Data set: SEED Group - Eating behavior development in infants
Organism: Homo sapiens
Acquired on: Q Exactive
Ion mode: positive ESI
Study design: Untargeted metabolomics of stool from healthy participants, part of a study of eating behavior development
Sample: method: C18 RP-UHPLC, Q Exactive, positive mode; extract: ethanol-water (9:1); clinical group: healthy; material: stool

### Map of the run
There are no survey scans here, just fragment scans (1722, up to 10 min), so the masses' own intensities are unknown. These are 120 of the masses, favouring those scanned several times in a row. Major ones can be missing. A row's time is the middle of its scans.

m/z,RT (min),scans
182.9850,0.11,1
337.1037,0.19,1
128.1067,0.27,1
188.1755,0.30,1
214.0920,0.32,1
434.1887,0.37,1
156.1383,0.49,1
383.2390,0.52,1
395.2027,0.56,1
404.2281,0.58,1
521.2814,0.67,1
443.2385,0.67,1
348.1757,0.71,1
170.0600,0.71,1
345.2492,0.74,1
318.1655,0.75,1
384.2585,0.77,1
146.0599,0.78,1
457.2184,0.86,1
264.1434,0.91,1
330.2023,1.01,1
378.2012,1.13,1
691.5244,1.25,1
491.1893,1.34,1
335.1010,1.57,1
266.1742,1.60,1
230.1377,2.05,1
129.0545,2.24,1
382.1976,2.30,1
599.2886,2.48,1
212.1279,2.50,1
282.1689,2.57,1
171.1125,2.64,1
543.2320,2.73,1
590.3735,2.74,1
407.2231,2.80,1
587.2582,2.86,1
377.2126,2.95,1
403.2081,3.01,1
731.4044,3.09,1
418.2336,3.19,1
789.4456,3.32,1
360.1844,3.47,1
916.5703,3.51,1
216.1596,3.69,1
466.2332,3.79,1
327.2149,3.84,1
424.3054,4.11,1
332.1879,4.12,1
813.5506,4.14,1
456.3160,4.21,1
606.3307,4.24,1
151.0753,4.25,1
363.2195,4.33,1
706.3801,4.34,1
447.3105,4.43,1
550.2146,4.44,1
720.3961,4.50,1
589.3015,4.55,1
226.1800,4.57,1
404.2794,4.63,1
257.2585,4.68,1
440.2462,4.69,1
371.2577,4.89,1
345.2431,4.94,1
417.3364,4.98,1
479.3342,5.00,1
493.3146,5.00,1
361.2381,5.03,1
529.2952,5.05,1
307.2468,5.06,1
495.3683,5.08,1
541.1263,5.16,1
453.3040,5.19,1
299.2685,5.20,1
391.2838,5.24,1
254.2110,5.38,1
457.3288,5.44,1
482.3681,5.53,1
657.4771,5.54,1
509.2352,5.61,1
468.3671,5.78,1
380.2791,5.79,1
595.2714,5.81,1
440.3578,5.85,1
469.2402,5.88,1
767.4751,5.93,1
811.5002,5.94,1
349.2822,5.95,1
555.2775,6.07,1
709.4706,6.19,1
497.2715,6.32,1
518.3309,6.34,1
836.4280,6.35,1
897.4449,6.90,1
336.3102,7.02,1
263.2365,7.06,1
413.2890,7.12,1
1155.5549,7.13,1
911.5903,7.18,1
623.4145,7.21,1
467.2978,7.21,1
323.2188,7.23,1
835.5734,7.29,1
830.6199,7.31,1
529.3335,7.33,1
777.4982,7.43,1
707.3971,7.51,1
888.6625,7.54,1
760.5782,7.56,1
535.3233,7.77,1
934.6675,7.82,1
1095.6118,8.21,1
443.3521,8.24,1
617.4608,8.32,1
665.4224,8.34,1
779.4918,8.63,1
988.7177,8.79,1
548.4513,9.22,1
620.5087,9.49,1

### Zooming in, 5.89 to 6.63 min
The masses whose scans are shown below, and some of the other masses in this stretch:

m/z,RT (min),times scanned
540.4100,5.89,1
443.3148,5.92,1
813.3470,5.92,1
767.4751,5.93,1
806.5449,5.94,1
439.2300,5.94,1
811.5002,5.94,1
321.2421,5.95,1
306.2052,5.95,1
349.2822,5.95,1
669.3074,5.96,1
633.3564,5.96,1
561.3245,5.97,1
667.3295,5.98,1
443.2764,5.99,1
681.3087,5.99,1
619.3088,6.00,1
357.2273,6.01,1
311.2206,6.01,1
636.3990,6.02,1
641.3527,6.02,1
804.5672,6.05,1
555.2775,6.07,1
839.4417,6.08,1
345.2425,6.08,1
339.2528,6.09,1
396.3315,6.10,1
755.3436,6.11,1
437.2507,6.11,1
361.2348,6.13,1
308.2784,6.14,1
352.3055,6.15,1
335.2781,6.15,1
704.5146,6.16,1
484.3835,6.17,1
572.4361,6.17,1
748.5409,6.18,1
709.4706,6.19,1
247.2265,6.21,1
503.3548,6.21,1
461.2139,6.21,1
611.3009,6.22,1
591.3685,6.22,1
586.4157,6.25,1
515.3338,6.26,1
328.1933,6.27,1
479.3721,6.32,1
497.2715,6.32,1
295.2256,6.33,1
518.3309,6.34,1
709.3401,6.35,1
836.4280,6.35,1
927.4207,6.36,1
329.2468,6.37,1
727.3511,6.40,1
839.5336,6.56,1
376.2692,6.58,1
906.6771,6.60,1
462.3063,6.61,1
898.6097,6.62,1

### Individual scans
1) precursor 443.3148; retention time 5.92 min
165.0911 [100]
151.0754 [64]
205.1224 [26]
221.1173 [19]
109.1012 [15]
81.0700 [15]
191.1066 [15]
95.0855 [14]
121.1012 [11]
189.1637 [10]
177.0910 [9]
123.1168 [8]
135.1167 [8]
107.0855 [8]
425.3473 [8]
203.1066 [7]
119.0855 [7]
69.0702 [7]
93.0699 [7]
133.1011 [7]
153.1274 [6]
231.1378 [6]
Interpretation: The ion is C28H43O4+. Confidence 0.99. Likely class: Prenol lipids.
Fragment ions:
  231.1378 C15H19O2+
  221.1173 C13H17O3+
  205.1224 C13H17O2+
  203.1066 C13H15O2+
  191.1066 C12H15O2+
  189.1637 C14H21+
  177.0910 C11H13O2+
  165.0911 C10H13O2+
  153.1274 C10H17O+
  151.0754 C9H11O2+
  135.1167 C10H15+
  123.1168 C9H15+
  121.1012 C9H13+
  119.0855 C9H11+
  109.1012 C8H13+
  107.0855 C8H11+
  95.0855 C7H11+
  93.0699 C7H9+
  81.0700 C6H9+
  69.0702 C5H9+

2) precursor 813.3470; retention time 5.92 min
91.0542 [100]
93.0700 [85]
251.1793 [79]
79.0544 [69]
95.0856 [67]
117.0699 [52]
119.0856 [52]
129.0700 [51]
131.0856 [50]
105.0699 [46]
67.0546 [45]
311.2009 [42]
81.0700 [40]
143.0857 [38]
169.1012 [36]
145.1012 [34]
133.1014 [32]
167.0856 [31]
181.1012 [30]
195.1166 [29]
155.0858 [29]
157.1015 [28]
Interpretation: Low-mass fragments fit 169.1012 C13H13+, 157.1015 C12H13+, 155.0858 C12H11+, 145.1012 C11H13+, 143.0857 C11H11+, 131.0856 C10H11+, 129.0700 C10H9+, 119.0856 C9H11+, 117.0699 C9H9+, 105.0699 C8H9+, 95.0856 C7H11+, 93.0700 C7H9+, 91.0542 C7H7+, 81.0700 C6H9+, 79.0544 C6H7+, 67.0546 C5H7+. Often a marker: 91.0542 (benzyl or tropylium); isomers are possible. No formula scored well. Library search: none.

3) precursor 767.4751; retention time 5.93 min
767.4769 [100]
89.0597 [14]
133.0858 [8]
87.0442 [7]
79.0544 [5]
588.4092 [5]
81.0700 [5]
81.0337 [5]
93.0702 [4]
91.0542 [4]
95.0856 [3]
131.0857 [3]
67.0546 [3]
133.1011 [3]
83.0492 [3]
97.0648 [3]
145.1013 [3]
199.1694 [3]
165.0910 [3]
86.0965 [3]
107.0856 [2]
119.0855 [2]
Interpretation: Low-mass fragments fit 145.1013 C11H13+, 131.0857 C10H11+, 119.0855 C9H11+, 107.0856 C8H11+, 97.0648 C6H9O+, 95.0856 C7H11+, 93.0702 C7H9+, 91.0542 C7H7+, 89.0597 C4H9O2+, 87.0442 C4H7O2+, 86.0965 C5H12N+, 83.0492 C5H7O+, 81.0700 C6H9+, 81.0337 C5H5O+, 79.0544 C6H7+, 67.0546 C5H7+. Often a marker: 91.0542 (benzyl or tropylium), 89.0597 (polyethylene glycol unit), 86.0965 (leucine or isoleucine immonium); isomers are possible. No formula scored well. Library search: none.

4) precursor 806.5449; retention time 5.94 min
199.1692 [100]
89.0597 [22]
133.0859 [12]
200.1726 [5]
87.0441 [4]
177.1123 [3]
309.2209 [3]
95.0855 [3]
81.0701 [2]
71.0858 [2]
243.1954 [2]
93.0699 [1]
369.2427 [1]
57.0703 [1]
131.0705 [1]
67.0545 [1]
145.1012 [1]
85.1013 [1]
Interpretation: [M+NH4]+ of C38H76O16, probably CCCCCCCCCC(=O)OCCOCCOCCOCCOCCOCCOCCOCCOCCOCCOCCOCCOCCOCCO. Confidence 0.73. Likely class: Fatty Acyls.
Fragment ions:
  199.1692 C12H23O2+
  89.0597 C4H9O2+
Possible structures for C38H76O16 [M+NH4]+ (probability):
  CCCCCCCCCC(=O)OCCOCCOCCOCCOCCOCCOCCOCCOCCOCCOCCOCCOCCOCCO 0.73
  something else 0.27

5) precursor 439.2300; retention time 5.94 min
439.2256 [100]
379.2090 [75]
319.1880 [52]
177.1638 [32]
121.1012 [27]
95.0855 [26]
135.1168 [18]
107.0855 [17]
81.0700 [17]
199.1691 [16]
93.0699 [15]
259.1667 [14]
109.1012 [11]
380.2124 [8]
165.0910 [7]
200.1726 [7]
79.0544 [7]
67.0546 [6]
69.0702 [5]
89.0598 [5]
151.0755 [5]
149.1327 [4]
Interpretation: Precursor loses C2H4O2 to 379.2090, C6H12O6 to 259.1667. Low-mass fragments fit 149.1327 C11H17+, 135.1168 C10H15+, 121.1012 C9H13+, 109.1012 C8H13+, 107.0855 C8H11+, 95.0855 C7H11+, 93.0699 C7H9+, 89.0598 C4H9O2+, 81.0700 C6H9+, 79.0544 C6H7+, 69.0702 C5H9+, 67.0546 C5H7+. Ranked ion formulas (unconfirmed): C21H36NaO8+ 0.23. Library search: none.

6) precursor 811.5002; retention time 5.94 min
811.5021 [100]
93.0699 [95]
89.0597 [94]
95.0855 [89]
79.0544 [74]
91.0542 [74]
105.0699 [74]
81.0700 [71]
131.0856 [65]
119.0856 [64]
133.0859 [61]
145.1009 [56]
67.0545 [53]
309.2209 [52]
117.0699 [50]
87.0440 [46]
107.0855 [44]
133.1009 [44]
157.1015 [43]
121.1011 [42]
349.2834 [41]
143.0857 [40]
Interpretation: Comes out with scan 4, and the two masses fit one molecule, C38H76O16, as [M+NH4]+ there and [M+Na]+ here. [M+Na]+ of C38H76O16; best candidate, uncertain: CCCCCCCCCC(=O)OCCOCCOCCOCCOCCOCCOCCOCCOCCOCCOCCOCCOCCOCCO. Another ion of the same compound would help confirm this. Confidence 0.68.
Fragment ions:
  811.5021 C38H76NaO16+ precursor
  309.2209 C22H29O+
  157.1015 C12H13+
  145.1009 C11H13+
  143.0857 C11H11+
  131.0856 C10H11+
  121.1011 C9H13+
  119.0856 C9H11+
  117.0699 C9H9+
  107.0855 C8H11+
  105.0699 C8H9+
  95.0855 C7H11+
  93.0699 C7H9+
  91.0542 C7H7+
  89.0597 C4H9O2+
  87.0440 C4H7O2+
  81.0700 C6H9+
  79.0544 C6H7+
  67.0545 C5H7+

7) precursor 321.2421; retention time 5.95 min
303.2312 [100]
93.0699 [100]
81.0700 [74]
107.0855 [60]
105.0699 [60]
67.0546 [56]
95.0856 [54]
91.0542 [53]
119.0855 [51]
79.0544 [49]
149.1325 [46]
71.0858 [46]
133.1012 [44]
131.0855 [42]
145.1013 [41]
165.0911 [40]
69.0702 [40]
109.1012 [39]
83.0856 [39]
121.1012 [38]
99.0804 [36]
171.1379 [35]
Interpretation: Ion C20H33O3+, likely [M+H]+ of C20H32O3; structure open. Confidence 0.80.
Fragment ions:
  303.2312 C20H31O2+ (loss of H2O)
  171.1379 C10H19O2+
  165.0911 C10H13O2+
  149.1325 C11H17+
  145.1013 C11H13+
  131.0855 C10H11+
  121.1012 C9H13+
  119.0855 C9H11+
  109.1012 C8H13+
  107.0855 C8H11+
  105.0699 C8H9+
  99.0804 C6H11O+
  95.0856 C7H11+
  93.0699 C7H9+
  91.0542 C7H7+
  83.0856 C6H11+
  81.0700 C6H9+
  79.0544 C6H7+
  71.0858 C5H11+
  69.0702 C5H9+
  67.0546 C5H7+

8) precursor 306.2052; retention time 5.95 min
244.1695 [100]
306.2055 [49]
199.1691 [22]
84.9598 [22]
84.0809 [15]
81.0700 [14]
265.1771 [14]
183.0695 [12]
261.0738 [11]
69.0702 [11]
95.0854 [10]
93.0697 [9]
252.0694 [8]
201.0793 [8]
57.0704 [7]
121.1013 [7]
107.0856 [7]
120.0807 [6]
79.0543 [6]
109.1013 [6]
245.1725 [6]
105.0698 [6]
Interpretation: The ion is C18H28NO3+. May be an in-source fragment. Confidence 0.94.
Fragment ions:
  306.2055 C18H28NO3+ precursor
  244.1695 C16H22NO+ (loss of C2H6O2)
  199.1691 C12H23O2+
  121.1013 C9H13+
  120.0807 C8H10N+
  109.1013 C8H13+
  107.0856 C8H11+
  105.0698 C8H9+
  95.0854 C7H11+
  93.0697 C7H9+
  84.0809 C5H10N+
  81.0700 C6H9+
  79.0543 C6H7+
  69.0702 C5H9+
  57.0704 C4H9+

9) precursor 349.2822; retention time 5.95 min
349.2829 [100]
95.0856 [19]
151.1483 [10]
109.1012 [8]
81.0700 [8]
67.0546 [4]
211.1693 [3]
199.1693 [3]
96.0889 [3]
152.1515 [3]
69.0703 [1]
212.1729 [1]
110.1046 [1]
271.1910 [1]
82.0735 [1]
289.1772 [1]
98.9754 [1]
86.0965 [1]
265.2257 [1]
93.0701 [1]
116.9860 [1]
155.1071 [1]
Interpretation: Ion C19H38N2NaO2+, likely [M+Na]+ of C19H38N2O2; structure open. Confidence 0.92. Likely class: Carboximidic acids and derivatives. Another ion of the same compound would help confirm this.
Fragment ions:
  349.2829 C19H38N2NaO2+ precursor
  211.1693 C13H23O2+
  199.1693 C12H23O2+
  151.1483 C11H19+
  109.1012 C8H13+
  95.0856 C7H11+
  86.0965 C5H12N+
  81.0700 C6H9+
  69.0703 C5H9+
  67.0546 C5H7+

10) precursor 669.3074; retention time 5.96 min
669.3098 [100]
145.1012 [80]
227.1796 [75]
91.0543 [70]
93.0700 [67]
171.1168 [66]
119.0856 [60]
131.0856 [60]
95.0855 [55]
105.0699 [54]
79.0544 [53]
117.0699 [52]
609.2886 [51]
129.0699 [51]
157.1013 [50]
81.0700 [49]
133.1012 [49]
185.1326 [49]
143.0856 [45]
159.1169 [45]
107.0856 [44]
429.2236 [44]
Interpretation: Precursor loses C2H4O2 to 609.2886. Low-mass fragments fit 171.1168 C13H15+, 159.1169 C12H15+, 157.1013 C12H13+, 145.1012 C11H13+, 143.0856 C11H11+, 131.0856 C10H11+, 129.0699 C10H9+, 119.0856 C9H11+, 117.0699 C9H9+, 107.0856 C8H11+, 105.0699 C8H9+, 95.0855 C7H11+, 93.0700 C7H9+, 91.0543 C7H7+, 81.0700 C6H9+, 79.0544 C6H7+. Often a marker: 91.0543 (benzyl or tropylium); isomers are possible. Ranked ion formulas (unconfirmed): C28H49N2O16+ 0.41. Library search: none.

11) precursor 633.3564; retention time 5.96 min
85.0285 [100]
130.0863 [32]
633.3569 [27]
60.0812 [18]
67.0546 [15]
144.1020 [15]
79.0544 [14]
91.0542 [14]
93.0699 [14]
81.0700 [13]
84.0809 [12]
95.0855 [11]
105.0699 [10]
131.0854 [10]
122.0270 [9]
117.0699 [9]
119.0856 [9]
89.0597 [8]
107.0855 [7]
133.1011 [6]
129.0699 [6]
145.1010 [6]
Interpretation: Low-mass fragments fit 145.1010 C11H13+, 144.1020 C7H14NO2+, 131.0854 C10H11+, 130.0863 C6H12NO2+, 129.0699 C10H9+, 119.0856 C9H11+, 117.0699 C9H9+, 107.0855 C8H11+, 105.0699 C8H9+, 95.0855 C7H11+, 93.0699 C7H9+, 91.0542 C7H7+, 89.0597 C4H9O2+, 85.0285 C4H5O2+, 84.0809 C5H10N+, 81.0700 C6H9+, 79.0544 C6H7+, 67.0546 C5H7+, 60.0812 C3H10N+. Often a marker: 85.0285 (the acylcarnitine marker); isomers are possible. Ranked ion formulas (unconfirmed): C34H53N2O7S+ 0.29. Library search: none.

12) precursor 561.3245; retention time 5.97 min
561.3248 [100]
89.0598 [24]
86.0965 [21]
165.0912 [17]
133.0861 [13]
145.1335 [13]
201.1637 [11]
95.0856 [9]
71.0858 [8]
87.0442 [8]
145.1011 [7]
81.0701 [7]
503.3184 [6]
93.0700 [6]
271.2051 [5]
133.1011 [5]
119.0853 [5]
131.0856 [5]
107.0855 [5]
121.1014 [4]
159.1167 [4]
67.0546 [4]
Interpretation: Low-mass fragments fit 159.1167 C12H15+, 145.1335 C7H17N2O+, 145.1011 C11H13+, 131.0856 C10H11+, 121.1014 C9H13+, 119.0853 C9H11+, 107.0855 C8H11+, 95.0856 C7H11+, 93.0700 C7H9+, 89.0598 C4H9O2+, 87.0442 C4H7O2+, 86.0965 C5H12N+, 81.0701 C6H9+, 71.0858 C5H11+, 67.0546 C5H7+. Often a marker: 89.0598 (polyethylene glycol unit), 86.0965 (leucine or isoleucine immonium); isomers are possible. Ranked ion formulas (unconfirmed): C24H45N6O9+ 0.10. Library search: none.

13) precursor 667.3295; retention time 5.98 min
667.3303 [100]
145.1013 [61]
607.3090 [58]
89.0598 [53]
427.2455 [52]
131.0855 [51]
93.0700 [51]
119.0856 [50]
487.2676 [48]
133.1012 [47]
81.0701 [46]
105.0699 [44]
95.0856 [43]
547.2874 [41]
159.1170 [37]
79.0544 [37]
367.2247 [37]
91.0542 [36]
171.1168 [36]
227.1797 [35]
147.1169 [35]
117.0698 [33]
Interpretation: Ion C32H52NaO13+, likely [M+Na]+ of C32H52O13; structure open. Another ion of the same compound would help confirm this. Confidence 0.80.
Fragment ions:
  667.3303 C32H52NaO13+ precursor
  607.3090 C30H48NaO11+ (loss of C2H4O2)
  547.2874 C28H44NaO9+
  487.2676 C26H40NaO7+
  427.2455 C24H36NaO5+
  367.2247 C22H32NaO3+
  227.1797 C17H23+
  171.1168 C13H15+
  159.1170 C12H15+
  147.1169 C11H15+
  145.1013 C11H13+
  131.0855 C10H11+
  119.0856 C9H11+
  117.0698 C9H9+
  105.0699 C8H9+
  95.0856 C7H11+
  93.0700 C7H9+
  91.0542 C7H7+
  89.0598 C4H9O2+
  81.0701 C6H9+
  79.0544 C6H7+

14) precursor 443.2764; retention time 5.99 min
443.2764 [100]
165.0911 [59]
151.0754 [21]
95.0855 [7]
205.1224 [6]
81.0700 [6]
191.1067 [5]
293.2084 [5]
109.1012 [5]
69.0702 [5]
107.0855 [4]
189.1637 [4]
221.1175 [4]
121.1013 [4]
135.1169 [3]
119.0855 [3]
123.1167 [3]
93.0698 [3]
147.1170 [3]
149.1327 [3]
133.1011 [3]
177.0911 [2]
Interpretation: Best ion formula, uncertain: C25H40NaO5+. Confidence 0.59.
Fragment ions:
  443.2764 C25H40NaO5+ precursor
  293.2084 C16H30NaO3+
  221.1175 C13H17O3+
  205.1224 C13H17O2+
  191.1067 C12H15O2+
  189.1637 C14H21+
  165.0911 C10H13O2+
  151.0754 C9H11O2+
  149.1327 C11H17+
  147.1170 C11H15+
  135.1169 C10H15+
  123.1167 C9H15+
  121.1013 C9H13+
  119.0855 C9H11+
  109.1012 C8H13+
  107.0855 C8H11+
  95.0855 C7H11+
  93.0698 C7H9+
  81.0700 C6H9+
  69.0702 C5H9+

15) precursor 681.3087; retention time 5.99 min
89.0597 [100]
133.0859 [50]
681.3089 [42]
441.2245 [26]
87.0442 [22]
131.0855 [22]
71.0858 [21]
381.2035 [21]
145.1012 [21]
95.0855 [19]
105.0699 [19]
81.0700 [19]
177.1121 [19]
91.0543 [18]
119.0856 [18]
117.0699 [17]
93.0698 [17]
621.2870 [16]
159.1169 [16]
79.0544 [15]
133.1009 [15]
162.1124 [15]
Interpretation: Precursor loses C2H4O2 to 621.2870. Low-mass fragments fit 162.1124 C7H16NO3+, 159.1169 C12H15+, 145.1012 C11H13+, 131.0855 C10H11+, 119.0856 C9H11+, 117.0699 C9H9+, 105.0699 C8H9+, 95.0855 C7H11+, 93.0698 C7H9+, 91.0543 C7H7+, 89.0597 C4H9O2+, 87.0442 C4H7O2+, 81.0700 C6H9+, 79.0544 C6H7+, 71.0858 C5H11+. Often a marker: 91.0543 (benzyl or tropylium), 89.0597 (polyethylene glycol unit); isomers are possible. Ranked ion formulas (unconfirmed): C32H50NaO14+ 0.28. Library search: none.

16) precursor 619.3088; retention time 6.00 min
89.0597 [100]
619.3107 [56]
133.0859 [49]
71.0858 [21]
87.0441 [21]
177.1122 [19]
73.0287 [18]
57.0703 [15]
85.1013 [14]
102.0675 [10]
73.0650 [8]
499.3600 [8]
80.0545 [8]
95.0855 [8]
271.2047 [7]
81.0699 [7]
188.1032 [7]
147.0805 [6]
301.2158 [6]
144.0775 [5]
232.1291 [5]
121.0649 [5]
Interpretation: Low-mass fragments fit 121.0649 C8H9O+, 95.0855 C7H11+, 89.0597 C4H9O2+, 87.0441 C4H7O2+, 85.1013 C6H13+, 81.0699 C6H9+, 73.0650 C4H9O+, 73.0287 C3H5O2+, 71.0858 C5H11+, 57.0703 C4H9+. Often a marker: 89.0597 (polyethylene glycol unit); isomers are possible. Ranked ion formulas (unconfirmed): C33H47O11+ 0.20. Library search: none.

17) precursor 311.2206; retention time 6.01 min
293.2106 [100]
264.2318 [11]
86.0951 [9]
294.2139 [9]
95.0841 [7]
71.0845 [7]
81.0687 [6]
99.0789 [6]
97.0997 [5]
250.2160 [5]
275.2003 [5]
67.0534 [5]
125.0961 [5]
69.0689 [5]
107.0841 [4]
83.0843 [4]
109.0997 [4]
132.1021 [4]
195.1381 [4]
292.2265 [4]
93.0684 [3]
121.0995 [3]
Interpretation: Ion C18H31O4+, likely [M+H]+ of C18H30O4; structure open. Confidence 0.83.
Fragment ions:
  293.2106 C18H29O3+ (loss of H2O)
  275.2003 C18H27O2+ (loss of 2 H2O)
  125.0961 C8H13O+
  71.0845 C5H11+
  69.0689 C5H9+
  67.0534 C5H7+

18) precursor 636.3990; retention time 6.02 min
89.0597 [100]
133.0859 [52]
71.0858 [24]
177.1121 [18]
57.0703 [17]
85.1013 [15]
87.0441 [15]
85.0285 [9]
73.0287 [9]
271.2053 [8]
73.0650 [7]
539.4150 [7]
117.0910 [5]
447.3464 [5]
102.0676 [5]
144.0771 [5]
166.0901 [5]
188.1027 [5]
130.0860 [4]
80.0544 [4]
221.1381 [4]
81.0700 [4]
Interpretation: Ion C28H62NO12S+, likely [M+NH4]+ of C28H58O12S; structure open. This scan alone may not settle the call. Confidence 0.74.
Fragment ions:
  539.4150 C28H59O9+ (loss of H3NO3S)
  271.2053 C19H27O+
  177.1121 C8H17O4+
  166.0901 C6H16NO2S+
  117.0910 C6H13O2+
  89.0597 C4H9O2+
  87.0441 C4H7O2+
  85.1013 C6H13+
  85.0285 C4H5O2+
  73.0650 C4H9O+
  73.0287 C3H5O2+
  71.0858 C5H11+
  57.0703 C4H9+
Possible structures for C28H58O12S [M+NH4]+ (probability):
  CCCCCCCCCCCCOCCOCCOCCOCCOCCOCCOCCOCCOS(=O)(=O)O 0.36
  something else 0.64

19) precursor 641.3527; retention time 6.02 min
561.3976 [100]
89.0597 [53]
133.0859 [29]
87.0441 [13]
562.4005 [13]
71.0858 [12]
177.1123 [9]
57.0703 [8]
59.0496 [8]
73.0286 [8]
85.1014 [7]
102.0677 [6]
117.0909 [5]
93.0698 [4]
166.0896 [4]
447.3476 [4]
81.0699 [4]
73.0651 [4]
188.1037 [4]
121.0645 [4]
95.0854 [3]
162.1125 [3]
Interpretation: Elutes with scan 18, and together they fit one molecule, C28H58O12S, as [M+NH4]+ there and [M+Na]+ here. From this scan alone: Precursor loses SO3 to 561.3976. Low-mass fragments fit 117.0909 C6H13O2+, 89.0597 C4H9O2+, 87.0441 C4H7O2+, 85.1014 C6H13+, 73.0286 C3H5O2+, 71.0858 C5H11+, 59.0496 C3H7O+, 57.0703 C4H9+. Often a marker: 89.0597 (polyethylene glycol unit); isomers are possible. No formula scored well. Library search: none.

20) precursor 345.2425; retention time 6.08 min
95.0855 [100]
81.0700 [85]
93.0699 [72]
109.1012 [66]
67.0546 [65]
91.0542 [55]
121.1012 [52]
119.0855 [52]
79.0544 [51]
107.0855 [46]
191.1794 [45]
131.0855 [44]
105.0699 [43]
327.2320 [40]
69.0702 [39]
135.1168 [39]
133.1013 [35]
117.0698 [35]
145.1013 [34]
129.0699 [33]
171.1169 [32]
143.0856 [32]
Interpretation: Best ion formula, uncertain: C22H33O3+. Confidence 0.78.
Fragment ions:
  327.2320 C22H31O2+ (loss of H2O)
  191.1794 C14H23+
  171.1169 C13H15+
  145.1013 C11H13+
  143.0856 C11H11+
  135.1168 C10H15+
  131.0855 C10H11+
  129.0699 C10H9+
  121.1012 C9H13+
  119.0855 C9H11+
  117.0698 C9H9+
  109.1012 C8H13+
  107.0855 C8H11+
  105.0699 C8H9+
  95.0855 C7H11+
  93.0699 C7H9+
  91.0542 C7H7+
  81.0700 C6H9+
  79.0544 C6H7+
  69.0702 C5H9+
  67.0546 C5H7+

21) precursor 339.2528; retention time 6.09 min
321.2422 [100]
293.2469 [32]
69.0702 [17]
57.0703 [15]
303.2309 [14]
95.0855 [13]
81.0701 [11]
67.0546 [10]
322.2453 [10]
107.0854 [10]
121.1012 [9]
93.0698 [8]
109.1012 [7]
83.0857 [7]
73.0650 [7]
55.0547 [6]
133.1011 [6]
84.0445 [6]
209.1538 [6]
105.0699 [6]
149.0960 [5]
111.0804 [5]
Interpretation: Level 3: related to the [M+H-2H2O]+ ion of bempedoic acid, CC(C)(CCCCCC(O)CCCCCC(C)(C)C(=O)O)C(=O)O, with +CH2O (+30.0106 Da). That gives C20H35O4+. The link is tentative.
Fragment ions:
  321.2422 C20H33O3+ (loss of H2O)
  303.2309 C20H31O2+ (loss of 2 H2O)
  293.2469 C19H33O2+ (loss of CH2O2)
  149.0960 C10H13O+
  121.1012 C9H13+
  111.0804 C7H11O+
  109.1012 C8H13+
  107.0854 C8H11+
  105.0699 C8H9+
  95.0855 C7H11+
  93.0698 C7H9+
  83.0857 C6H11+
  81.0701 C6H9+
  69.0702 C5H9+
  67.0546 C5H7+
  57.0703 C4H9+
  55.0547 C4H7+

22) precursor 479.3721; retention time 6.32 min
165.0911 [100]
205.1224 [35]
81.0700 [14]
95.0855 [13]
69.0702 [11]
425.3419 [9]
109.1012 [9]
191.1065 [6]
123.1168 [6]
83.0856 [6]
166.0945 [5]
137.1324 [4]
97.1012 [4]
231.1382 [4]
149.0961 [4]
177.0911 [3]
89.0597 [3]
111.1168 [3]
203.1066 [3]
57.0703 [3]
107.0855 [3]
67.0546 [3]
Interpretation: Tentatively Cc1c(C)c2c(c(C)c1O)CCC(C)(CCCC(C)CCCC(C)(O)CCC(O)C(C)(C)O)O2 or a related isomer (C29H50O5, [M+H]+). Confidence 0.51.
Fragment ions:
  425.3419 C29H45O2+ (loss of 3 H2O)
  205.1224 C13H17O2+
  191.1065 C12H15O2+
  165.0911 C10H13O2+
  123.1168 C9H15+
  109.1012 C8H13+
  95.0855 C7H11+
  83.0856 C6H11+
  81.0700 C6H9+
  69.0702 C5H9+
Possible structures for C29H50O5 [M+H]+ (probability):
  Cc1c(C)c2c(c(C)c1O)CCC(C)(CCCC(C)CCCC(C)(O)CCC(O)C(C)(C)O)O2 0.09
  CCC(O)C(O)CCC(C)(O)CCCC(C)CCCC1(C)CCc2c(C)c(O)c(C)c(C)c2O1 0.06
  Cc1c(C)c2c(c(C)c1O)CCC(C)(CCCC(CO)CCCC(CO)CCCC(C)CO)O2 0.04
  something else 0.81

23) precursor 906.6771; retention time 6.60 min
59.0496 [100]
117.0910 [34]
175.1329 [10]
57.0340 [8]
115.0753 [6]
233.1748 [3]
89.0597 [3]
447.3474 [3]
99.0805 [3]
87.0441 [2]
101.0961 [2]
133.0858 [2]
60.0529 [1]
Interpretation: [M+NH4]+ of C45H92O16, probably CC(O)COC(C)COC(C)COC(C)COC(C)COC(C)COC(C)COC(C)COC(C)COC(C)COC(C)COC(C)COC(C)COC(C)COC(C)CO. Confidence 0.78.
Fragment ions:
  175.1329 C9H19O3+
  117.0910 C6H13O2+
  115.0753 C6H11O2+
  59.0496 C3H7O+
  57.0340 C3H5O+
Possible structures for C45H92O16 [M+NH4]+ (probability):
  CC(O)COC(C)COC(C)COC(C)COC(C)COC(C)COC(C)COC(C)COC(C)COC(C)COC(C)COC(C)COC(C)COC(C)COC(C)CO 0.78
  something else 0.22

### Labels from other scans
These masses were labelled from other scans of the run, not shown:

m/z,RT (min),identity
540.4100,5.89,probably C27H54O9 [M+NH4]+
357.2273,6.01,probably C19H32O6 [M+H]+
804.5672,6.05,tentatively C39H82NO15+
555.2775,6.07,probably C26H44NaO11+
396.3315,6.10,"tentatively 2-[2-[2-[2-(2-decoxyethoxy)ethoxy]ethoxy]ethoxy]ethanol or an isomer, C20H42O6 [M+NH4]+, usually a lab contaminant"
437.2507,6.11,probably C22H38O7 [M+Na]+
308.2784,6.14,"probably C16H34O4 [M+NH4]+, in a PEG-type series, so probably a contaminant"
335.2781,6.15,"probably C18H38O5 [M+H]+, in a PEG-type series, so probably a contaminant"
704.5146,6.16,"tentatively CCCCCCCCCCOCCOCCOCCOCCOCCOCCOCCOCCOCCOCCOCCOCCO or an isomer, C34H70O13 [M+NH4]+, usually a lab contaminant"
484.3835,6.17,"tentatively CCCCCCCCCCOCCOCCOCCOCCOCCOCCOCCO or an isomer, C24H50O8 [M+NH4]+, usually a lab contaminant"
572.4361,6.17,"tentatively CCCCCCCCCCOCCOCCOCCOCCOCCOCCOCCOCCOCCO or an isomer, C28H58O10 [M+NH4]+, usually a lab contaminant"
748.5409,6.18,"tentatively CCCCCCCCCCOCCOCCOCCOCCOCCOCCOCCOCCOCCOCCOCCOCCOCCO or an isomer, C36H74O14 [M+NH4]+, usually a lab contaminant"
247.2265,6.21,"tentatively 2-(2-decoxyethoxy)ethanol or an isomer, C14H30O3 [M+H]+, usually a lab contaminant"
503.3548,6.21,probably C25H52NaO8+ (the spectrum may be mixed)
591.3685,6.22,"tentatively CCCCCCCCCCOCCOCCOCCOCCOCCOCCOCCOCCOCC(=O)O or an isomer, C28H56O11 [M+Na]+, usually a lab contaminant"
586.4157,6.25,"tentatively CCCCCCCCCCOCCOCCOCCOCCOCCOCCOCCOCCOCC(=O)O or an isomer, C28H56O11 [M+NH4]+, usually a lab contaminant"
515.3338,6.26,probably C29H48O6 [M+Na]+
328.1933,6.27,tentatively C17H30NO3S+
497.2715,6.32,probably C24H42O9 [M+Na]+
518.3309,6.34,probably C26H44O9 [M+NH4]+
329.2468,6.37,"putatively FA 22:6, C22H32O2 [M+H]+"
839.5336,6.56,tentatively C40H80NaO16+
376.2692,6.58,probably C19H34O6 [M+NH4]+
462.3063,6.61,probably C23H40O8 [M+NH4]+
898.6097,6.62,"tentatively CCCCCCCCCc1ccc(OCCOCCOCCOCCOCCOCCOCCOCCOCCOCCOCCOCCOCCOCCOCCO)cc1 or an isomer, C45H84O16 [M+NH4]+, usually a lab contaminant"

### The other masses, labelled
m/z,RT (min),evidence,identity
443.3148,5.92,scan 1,C28H43O4+
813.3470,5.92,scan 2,unknown
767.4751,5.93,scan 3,unknown
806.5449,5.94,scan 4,"likely CCCCCCCCCC(=O)OCCOCCOCCOCCOCCOCCOCCOCCOCCOCCOCCOCCOCCOCCO, C38H76O16 [M+NH4]+, usually a lab contaminant"
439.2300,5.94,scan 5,unknown
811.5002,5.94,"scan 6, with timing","probably [M+Na]+ of the molecule that gives 806.5449 (C38H76O16), usually a lab contaminant"
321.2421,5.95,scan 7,probably C20H32O3 [M+H]+
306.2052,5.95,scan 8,probably C18H28NO3+
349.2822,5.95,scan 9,probably C19H38N2O2 [M+Na]+
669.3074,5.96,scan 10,unknown
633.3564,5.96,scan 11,unknown
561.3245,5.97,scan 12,unknown
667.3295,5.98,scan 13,probably C32H52O13 [M+Na]+
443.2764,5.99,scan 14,tentatively C25H40NaO5+
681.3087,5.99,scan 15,unknown
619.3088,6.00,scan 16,unknown
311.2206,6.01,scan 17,probably C18H30O4 [M+H]+
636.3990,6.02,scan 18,probably C28H58O12S [M+NH4]+
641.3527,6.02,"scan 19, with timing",probably [M+Na]+ of the molecule that gives 636.3990 (C28H58O12S)
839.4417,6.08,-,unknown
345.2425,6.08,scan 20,tentatively C22H33O3+
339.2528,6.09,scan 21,C20H35O4+
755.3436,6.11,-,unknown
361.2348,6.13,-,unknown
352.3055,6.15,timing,"probably [M+NH4]+ of the molecule that gives 335.2781 (C18H38O5), in a PEG-type series, so probably a contaminant"
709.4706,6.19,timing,"probably [M+Na]+ of the molecule that gives 704.5146 (C34H70O13), usually a lab contaminant"
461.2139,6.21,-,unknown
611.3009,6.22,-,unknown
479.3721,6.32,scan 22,"tentatively Cc1c(C)c2c(c(C)c1O)CCC(C)(CCCC(C)CCCC(C)(O)CCC(O)C(C)(C)O)O2 or an isomer, C29H50O5 [M+H]+"
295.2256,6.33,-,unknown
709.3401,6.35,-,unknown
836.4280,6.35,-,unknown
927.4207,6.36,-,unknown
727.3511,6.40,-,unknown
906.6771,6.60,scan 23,"likely CC(O)COC(C)COC(C)COC(C)COC(C)COC(C)COC(C)COC(C)COC(C)COC(C)COC(C)COC(C)COC(C)COC(C)COC(C)CO, C45H92O16 [M+NH4]+, usually a lab contaminant"

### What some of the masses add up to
- At 5.94 min, 2 masses probably come from one molecule, likely CCCCCCCCCC(=O)OCCOCCOCCOCCOCCOCCOCCOCCOCCOCCOCCOCCOCCOCCO (C38H76O16), usually a lab contaminant: 806.5449 [M+NH4]+ and 811.5002 [M+Na]+.
- At 6.02 min, 2 masses probably come from one molecule, C28H58O12S: 636.3990 [M+NH4]+ and 641.3527 [M+Na]+.
- At 6.15 min, 2 masses probably come from one molecule, C18H38O5, in a PEG-type series, so probably a contaminant: 335.2781 [M+H]+ and 352.3055 [M+NH4]+.
- At 6.16 min, 2 masses probably come from one molecule, tentatively CCCCCCCCCCOCCOCCOCCOCCOCCOCCOCCOCCOCCOCCOCCOCCO or an isomer (C34H70O13), usually a lab contaminant: 704.5146 [M+NH4]+ and 709.4706 [M+Na]+.